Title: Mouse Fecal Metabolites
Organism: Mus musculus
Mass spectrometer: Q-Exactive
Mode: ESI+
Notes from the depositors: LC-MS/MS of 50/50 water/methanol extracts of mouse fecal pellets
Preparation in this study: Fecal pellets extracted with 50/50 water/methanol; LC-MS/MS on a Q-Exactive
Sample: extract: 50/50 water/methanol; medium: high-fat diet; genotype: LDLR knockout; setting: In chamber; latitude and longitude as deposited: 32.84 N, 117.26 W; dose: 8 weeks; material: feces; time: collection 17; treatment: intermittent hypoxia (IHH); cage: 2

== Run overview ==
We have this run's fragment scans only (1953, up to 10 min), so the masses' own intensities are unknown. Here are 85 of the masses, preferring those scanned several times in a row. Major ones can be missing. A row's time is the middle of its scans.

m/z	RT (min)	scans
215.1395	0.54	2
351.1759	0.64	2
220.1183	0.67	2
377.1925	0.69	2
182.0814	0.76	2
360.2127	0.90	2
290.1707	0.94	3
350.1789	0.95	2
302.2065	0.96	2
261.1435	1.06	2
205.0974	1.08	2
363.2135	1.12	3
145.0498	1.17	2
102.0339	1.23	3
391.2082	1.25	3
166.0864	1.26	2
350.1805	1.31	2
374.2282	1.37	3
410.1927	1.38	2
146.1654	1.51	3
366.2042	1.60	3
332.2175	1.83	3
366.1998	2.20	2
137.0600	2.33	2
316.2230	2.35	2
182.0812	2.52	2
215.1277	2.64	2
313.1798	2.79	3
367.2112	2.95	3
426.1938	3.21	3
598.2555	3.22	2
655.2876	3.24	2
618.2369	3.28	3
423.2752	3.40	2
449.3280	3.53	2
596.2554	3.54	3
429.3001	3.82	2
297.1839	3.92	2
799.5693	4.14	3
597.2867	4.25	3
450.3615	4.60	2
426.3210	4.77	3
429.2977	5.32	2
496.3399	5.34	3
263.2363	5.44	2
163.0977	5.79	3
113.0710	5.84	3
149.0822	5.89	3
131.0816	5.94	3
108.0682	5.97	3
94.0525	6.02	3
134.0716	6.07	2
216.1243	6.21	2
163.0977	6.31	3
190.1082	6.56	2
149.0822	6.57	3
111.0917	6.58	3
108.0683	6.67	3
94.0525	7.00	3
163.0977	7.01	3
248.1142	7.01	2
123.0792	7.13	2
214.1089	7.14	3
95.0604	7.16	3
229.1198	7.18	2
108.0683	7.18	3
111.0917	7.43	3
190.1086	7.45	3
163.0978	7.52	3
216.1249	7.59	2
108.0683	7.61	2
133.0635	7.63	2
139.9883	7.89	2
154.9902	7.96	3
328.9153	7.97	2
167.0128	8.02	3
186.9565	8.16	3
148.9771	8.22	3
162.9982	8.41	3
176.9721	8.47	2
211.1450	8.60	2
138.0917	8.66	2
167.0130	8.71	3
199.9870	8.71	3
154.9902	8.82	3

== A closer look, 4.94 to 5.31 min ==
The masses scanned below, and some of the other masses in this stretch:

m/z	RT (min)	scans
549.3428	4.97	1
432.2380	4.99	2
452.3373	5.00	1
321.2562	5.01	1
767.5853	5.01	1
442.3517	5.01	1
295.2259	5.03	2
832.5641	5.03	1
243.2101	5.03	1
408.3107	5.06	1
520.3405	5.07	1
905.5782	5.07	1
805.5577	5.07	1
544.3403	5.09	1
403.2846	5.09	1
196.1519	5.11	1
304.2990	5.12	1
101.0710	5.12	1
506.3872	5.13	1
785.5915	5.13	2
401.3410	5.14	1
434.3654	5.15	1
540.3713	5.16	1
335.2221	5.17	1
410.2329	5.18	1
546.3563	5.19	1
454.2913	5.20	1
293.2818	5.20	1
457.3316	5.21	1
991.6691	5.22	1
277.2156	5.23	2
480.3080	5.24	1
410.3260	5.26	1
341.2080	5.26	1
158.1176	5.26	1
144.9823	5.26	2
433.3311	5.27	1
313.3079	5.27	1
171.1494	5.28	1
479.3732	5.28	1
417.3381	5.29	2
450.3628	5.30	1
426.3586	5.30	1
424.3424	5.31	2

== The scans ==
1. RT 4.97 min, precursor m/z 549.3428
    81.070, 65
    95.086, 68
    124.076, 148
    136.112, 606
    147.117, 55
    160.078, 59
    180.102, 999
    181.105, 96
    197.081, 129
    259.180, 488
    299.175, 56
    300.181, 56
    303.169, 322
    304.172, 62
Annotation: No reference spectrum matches. No formula scored well. Fragments with one fitting formula: 147.117 C11H15+, 136.112 C9H14N+, 95.086 C7H11+, 81.070 C6H9+.

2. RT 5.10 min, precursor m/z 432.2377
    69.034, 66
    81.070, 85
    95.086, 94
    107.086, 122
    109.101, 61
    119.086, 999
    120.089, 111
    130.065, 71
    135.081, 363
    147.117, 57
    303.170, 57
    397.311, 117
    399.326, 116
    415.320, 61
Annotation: Tentative composition C24H34NO6+. A better scan would help confirm this.
Fragment ions: 69.034 C4H5O+ | 81.070 C6H9+ | 95.086 C7H11+ | 107.086 C8H11+ | 109.101 C8H13+ | 119.086 C9H11+ | 130.065 C9H8N+ | 135.081 C9H11O+ | 147.117 C11H15+

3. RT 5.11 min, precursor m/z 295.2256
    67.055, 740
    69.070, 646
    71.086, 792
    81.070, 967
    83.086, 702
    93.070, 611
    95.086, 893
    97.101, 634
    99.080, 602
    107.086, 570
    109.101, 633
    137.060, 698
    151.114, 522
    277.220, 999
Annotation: Composition C18H31O3+; not identified further.
Fragment ions: 67.055 C5H7+ | 69.070 C5H9+ | 71.086 C5H11+ | 81.070 C6H9+ | 83.086 C6H11+ | 93.070 C7H9+ | 95.086 C7H11+ | 97.101 C7H13+ | 99.080 C6H11O+ | 107.086 C8H11+ | 109.101 C8H13+ | 137.060 C8H9O2+

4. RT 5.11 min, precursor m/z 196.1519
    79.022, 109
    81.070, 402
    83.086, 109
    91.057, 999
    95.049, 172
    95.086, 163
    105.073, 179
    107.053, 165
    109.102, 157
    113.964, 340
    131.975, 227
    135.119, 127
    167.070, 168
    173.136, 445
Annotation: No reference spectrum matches. No formula scored well.

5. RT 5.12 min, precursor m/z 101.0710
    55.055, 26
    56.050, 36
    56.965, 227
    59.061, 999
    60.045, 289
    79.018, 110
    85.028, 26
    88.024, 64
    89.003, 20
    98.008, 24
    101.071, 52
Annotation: C4H9N2O+; most likely C4H8N2O as [M+H]+. No structure assigned.
Fragment ions: 59.061 C2H7N2+ loss of C2H2O | 60.045 C2H6NO+ loss of C2H3N | 101.071 C4H9N2O+ (precursor)
Candidates for C4H8N2O [M+H]+, with the chance of each: N-(1-aminoethenyl)acetamide, C=C(N)NC(C)=O 19% | N-(methyliminomethyl)acetamide, CN=CNC(C)=O 7% | something else 74%

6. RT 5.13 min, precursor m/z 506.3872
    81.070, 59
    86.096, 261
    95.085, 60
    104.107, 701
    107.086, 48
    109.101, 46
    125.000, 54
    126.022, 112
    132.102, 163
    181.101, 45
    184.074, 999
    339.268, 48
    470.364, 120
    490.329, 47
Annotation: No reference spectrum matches. No formula scored well. Fragments with one fitting formula: 104.107 C5H14NO+, 95.085 C7H11+, 86.096 C5H12N+, 81.070 C6H9+. Often a marker: 104.107 (choline); isomers are possible.

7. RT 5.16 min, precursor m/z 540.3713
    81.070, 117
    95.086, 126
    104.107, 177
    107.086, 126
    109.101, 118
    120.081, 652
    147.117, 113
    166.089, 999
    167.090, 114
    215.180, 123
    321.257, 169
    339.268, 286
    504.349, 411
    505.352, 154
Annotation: Tentatively Phe-DCA, CC(CCC(=O)NC(Cc1ccccc1)C(=O)O)C1CCC2C3CCC4CC(O)CCC4(C)C3CC(O)C12C (C33H49NO5, [M+H]+). Likely class: Steroids and steroid derivatives.
Fragment ions: 81.070 C6H9+ | 95.086 C7H11+ | 104.107 C5H14NO+ | 107.086 C8H11+ | 109.101 C8H13+ | 120.081 C8H10N+ | 147.117 C11H15+ | 215.180 C16H23+ | 321.257 C24H33+ | 339.268 C24H35O+ | 504.349 C33H46NO3+ loss of 2 H2O
Candidates for C33H49NO5 [M+H]+, with the chance of each: Phe-DCA, CC(CCC(=O)NC(Cc1ccccc1)C(=O)O)C1CCC2C3CCC4CC(O)CCC4(C)C3CC(O)C12C 69% | Phenylalanine conjugated chenodeoxycholic acid, CC(CCC(=O)NC(Cc1ccccc1)C(=O)O)C1CCC2C3C(O)CC4CC(O)CCC4(C)C3CCC12C 4% | something else 27%

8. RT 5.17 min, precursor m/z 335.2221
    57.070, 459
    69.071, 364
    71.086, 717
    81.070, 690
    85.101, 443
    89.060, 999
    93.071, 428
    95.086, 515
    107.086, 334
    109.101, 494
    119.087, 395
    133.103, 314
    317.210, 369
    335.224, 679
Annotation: Composition C20H31O4+; not identified further. A better scan would help confirm this.
Fragment ions: 57.070 C4H9+ | 69.071 C5H9+ | 71.086 C5H11+ | 81.070 C6H9+ | 85.101 C6H13+ | 93.071 C7H9+ | 95.086 C7H11+ | 107.086 C8H11+ | 109.101 C8H13+ | 317.210 C20H29O3+ loss of H2O | 335.224 C20H31O4+ (precursor)
Candidates for C20H30O4 [M+H]+, with the chance of each: CC1(C(=O)O)CCCC2(C)C3CC4OC(C)(C)C4(O)C=C3CCC12 6% | CC(C)C1=CC23CCC4C(C)(C(=O)O)CCCC4(C)C2CC1OO3 3% | 9,13-Epidioxy-8(14)-abieten-18-oic acid, CC(C)C12C=C3CCC4C(C)(C(=O)O)CCCC4(C)C3(CC1)OO2 3% | something else 88%

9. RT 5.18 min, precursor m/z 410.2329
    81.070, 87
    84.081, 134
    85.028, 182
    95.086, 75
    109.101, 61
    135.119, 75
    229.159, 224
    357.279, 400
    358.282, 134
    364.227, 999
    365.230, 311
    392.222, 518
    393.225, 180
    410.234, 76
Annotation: Tentative composition C25H32NO4+.
Fragment ions: 81.070 C6H9+ | 84.081 C5H10N+ | 85.028 C4H5O2+ | 95.086 C7H11+ | 109.101 C8H13+ | 229.159 C16H21O+ | 364.227 C24H30NO2+ loss of CH2O2 | 392.222 C25H30NO3+ loss of H2O | 410.234 C25H32NO4+ (precursor)

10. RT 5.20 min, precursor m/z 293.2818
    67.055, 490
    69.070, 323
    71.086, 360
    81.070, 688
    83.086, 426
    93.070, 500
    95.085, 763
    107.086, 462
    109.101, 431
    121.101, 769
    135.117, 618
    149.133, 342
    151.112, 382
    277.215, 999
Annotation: Tentative composition C20H37O+.
Fragment ions: 67.055 C5H7+ | 69.070 C5H9+ | 71.086 C5H11+ | 81.070 C6H9+ | 83.086 C6H11+ | 93.070 C7H9+ | 95.085 C7H11+ | 107.086 C8H11+ | 109.101 C8H13+ | 121.101 C9H13+ | 135.117 C10H15+ | 149.133 C11H17+ | 151.112 C10H15O+

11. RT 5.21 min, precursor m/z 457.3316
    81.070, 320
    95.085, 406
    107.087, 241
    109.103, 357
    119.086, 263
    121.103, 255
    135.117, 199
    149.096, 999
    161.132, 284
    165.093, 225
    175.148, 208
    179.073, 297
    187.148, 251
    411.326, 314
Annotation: Composition C29H45O4+; not identified further. A better scan would help confirm this.
Fragment ions: 81.070 C6H9+ | 95.085 C7H11+ | 107.087 C8H11+ | 119.086 C9H11+ | 135.117 C10H15+ | 149.096 C10H13O+ | 161.132 C12H17+ | 175.148 C13H19+ | 187.148 C14H19+ | 411.326 C28H43O2+ loss of CH2O2

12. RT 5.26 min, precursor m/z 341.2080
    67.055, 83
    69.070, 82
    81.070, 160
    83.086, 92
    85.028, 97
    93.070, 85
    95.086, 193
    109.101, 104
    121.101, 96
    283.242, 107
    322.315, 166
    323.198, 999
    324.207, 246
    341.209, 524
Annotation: C20H30NaO3+; most likely C20H30O3 as [M+Na]+. No structure assigned. A better scan would help confirm this.
Fragment ions: 67.055 C5H7+ | 69.070 C5H9+ | 81.070 C6H9+ | 83.086 C6H11+ | 85.028 C4H5O2+ | 93.070 C7H9+ | 95.086 C7H11+ | 109.101 C8H13+ | 121.101 C9H13+ | 323.198 C20H28NaO2+ loss of H2O | 324.207 C20H29NaO2+• | 341.209 C20H30NaO3+ (precursor)

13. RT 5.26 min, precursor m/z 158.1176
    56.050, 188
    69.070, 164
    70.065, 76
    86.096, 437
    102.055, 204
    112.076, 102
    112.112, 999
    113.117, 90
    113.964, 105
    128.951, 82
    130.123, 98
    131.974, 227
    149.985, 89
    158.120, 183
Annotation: C8H16NO2+; most likely C8H15NO2 as [M+H]+. No structure assigned.
Fragment ions: 56.050 C3H6N+ | 69.070 C5H9+ loss of C3H7NO2 | 70.065 C4H8N+ loss of C4H8O2 | 86.096 C5H12N+ loss of C3H4O2 | 102.055 C4H8NO2+ loss of C4H8 | 112.076 C6H10NO+ loss of C2H6O | 112.112 C7H14N+ loss of CH2O2 | 130.123 C7H16NO+ loss of CO
Candidates for C8H15NO2 [M+H]+, with the chance of each: 2-methyl-4-(2-methylpropyl)-1,3-oxazolidin-5-one, CC(C)CC1NC(C)OC1=O 9% | 2-(ethenylamino)-4-methylpentanoic acid, C=CNC(CC(C)C)C(=O)O 5% | something else 86%

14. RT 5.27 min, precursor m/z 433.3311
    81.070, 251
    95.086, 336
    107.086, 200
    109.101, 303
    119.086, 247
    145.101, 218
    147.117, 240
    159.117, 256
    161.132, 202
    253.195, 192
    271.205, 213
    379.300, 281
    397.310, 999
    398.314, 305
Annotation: Composition C27H45O4+; not identified further. Likely class: Steroids and steroid derivatives.
Fragment ions: 81.070 C6H9+ | 95.086 C7H11+ | 107.086 C8H11+ | 109.101 C8H13+ | 119.086 C9H11+ | 145.101 C11H13+ | 147.117 C11H15+ | 159.117 C12H15+ | 161.132 C12H17+ | 271.205 C19H27O+ | 379.300 C27H39O+ loss of 3 H2O | 397.310 C27H41O2+ loss of 2 H2O
Candidates, with the chance of each: 3beta,4beta-dihydroxycholest-5-en-26-oate, CC(CCCC(C)C1CCC2C3CC=C4C(O)C(O)CCC4(C)C3CCC12C)C(=O)O as [M+H]+ 5% | trihydroxycholestanoic acid, CC(CCCC(C)C1CCC2C3C(O)CC4CC(O)CCC4(C)C3CC(O)C12C)C(=O)O as [M+H-H2O]+ 4% | CC(CCCC(C)C1CC(O)C2C3C(O)CC4CC(O)CCC4(C)C3CCC12C)C(=O)O as [M+H-H2O]+ 3% | CC(CCCC(C)C1C(O)CC2C3C(O)CC4CC(O)CCC4(C)C3CCC21C)C(=O)O as [M+H-H2O]+ 3% | something else 85%

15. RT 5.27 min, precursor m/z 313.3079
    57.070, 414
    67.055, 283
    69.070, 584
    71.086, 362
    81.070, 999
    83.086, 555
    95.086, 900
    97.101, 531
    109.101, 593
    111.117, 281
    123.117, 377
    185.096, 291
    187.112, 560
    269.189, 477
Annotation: C20H41O2+; most likely C20H40O2 as [M+H]+. No structure assigned.
Fragment ions: 57.070 C4H9+ | 67.055 C5H7+ | 69.070 C5H9+ | 71.086 C5H11+ | 81.070 C6H9+ | 83.086 C6H11+ | 95.086 C7H11+ | 97.101 C7H13+ | 109.101 C8H13+ | 111.117 C8H15+ | 123.117 C9H15+

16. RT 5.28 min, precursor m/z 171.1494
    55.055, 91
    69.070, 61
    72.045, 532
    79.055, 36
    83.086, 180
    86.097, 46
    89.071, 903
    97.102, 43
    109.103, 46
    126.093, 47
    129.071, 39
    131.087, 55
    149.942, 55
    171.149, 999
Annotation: C9H19N2O+; most likely C9H18N2O as [M+H]+. No structure assigned.
Fragment ions: 55.055 C4H7+ | 69.070 C5H9+ | 72.045 C3H6NO+ loss of C6H13N | 79.055 C6H7+ | 83.086 C6H11+ loss of C3H8N2O | 86.097 C5H12N+ loss of C4H7NO | 89.071 C3H9N2O+ loss of C6H10 | 97.102 C7H13+ loss of C2H6N2O | 171.149 C9H19N2O+ (precursor)
Candidates for C9H18N2O [M+H]+, with the chance of each: 3-Cyclohexyl-1,1-dimethylurea, CN(C)C(=O)NC1CCCCC1 48% | something else 52%

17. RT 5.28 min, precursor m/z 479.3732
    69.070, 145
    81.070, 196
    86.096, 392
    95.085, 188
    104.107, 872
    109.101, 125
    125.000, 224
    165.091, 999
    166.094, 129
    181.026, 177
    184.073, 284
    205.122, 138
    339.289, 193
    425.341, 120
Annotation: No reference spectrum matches. No formula scored well. Mass differences fit 3 H2O to 425.341. Fragments with one fitting formula: 109.101 C8H13+, 104.107 C5H14NO+, 95.085 C7H11+, 86.096 C5H12N+, 81.070 C6H9+, 69.070 C5H9+. Often a marker: 104.107 (choline); isomers are possible.

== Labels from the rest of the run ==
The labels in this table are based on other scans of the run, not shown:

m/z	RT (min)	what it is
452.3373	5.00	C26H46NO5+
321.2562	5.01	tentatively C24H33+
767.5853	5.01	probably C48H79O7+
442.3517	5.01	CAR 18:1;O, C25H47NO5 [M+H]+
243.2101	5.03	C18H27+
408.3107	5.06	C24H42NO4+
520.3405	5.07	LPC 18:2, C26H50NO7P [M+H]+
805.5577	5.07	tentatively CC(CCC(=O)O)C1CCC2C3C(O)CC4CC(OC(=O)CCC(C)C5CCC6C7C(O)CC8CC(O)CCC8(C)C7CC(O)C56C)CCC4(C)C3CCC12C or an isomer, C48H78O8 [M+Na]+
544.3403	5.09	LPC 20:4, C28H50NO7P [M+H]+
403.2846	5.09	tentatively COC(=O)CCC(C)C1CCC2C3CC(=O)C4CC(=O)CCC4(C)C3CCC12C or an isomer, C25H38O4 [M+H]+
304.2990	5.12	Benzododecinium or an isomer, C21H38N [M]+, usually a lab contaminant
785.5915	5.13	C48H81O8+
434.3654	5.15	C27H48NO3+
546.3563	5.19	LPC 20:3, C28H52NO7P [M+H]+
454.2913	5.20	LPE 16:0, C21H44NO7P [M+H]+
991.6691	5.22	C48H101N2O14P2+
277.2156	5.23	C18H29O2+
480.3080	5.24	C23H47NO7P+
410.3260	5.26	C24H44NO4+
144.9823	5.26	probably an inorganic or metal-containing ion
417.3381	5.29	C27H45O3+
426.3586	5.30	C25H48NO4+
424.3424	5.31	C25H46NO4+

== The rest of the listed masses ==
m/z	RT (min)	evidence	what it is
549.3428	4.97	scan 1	unlabelled
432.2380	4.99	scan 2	tentatively C24H34NO6+
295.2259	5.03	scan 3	C18H31O3+
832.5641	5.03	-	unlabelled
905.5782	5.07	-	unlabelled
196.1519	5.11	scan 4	unlabelled
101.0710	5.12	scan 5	probably C4H8N2O [M+H]+
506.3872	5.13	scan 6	unlabelled
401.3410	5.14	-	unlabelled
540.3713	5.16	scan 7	tentatively Phe-DCA, C33H49NO5 [M+H]+
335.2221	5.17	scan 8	probably C20H31O4+
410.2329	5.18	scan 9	tentatively C25H32NO4+
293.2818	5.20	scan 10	tentatively C20H37O+
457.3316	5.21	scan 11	probably C29H45O4+
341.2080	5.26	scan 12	probably C20H30O3 [M+Na]+
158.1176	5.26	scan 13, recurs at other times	probably C8H15NO2 [M+H]+ (perhaps background, or a peak's tail)
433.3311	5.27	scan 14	C27H45O4+
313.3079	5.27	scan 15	probably C20H40O2 [M+H]+
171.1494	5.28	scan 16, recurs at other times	probably C9H18N2O [M+H]+ (perhaps background, or a peak's tail)
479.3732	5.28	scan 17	unlabelled
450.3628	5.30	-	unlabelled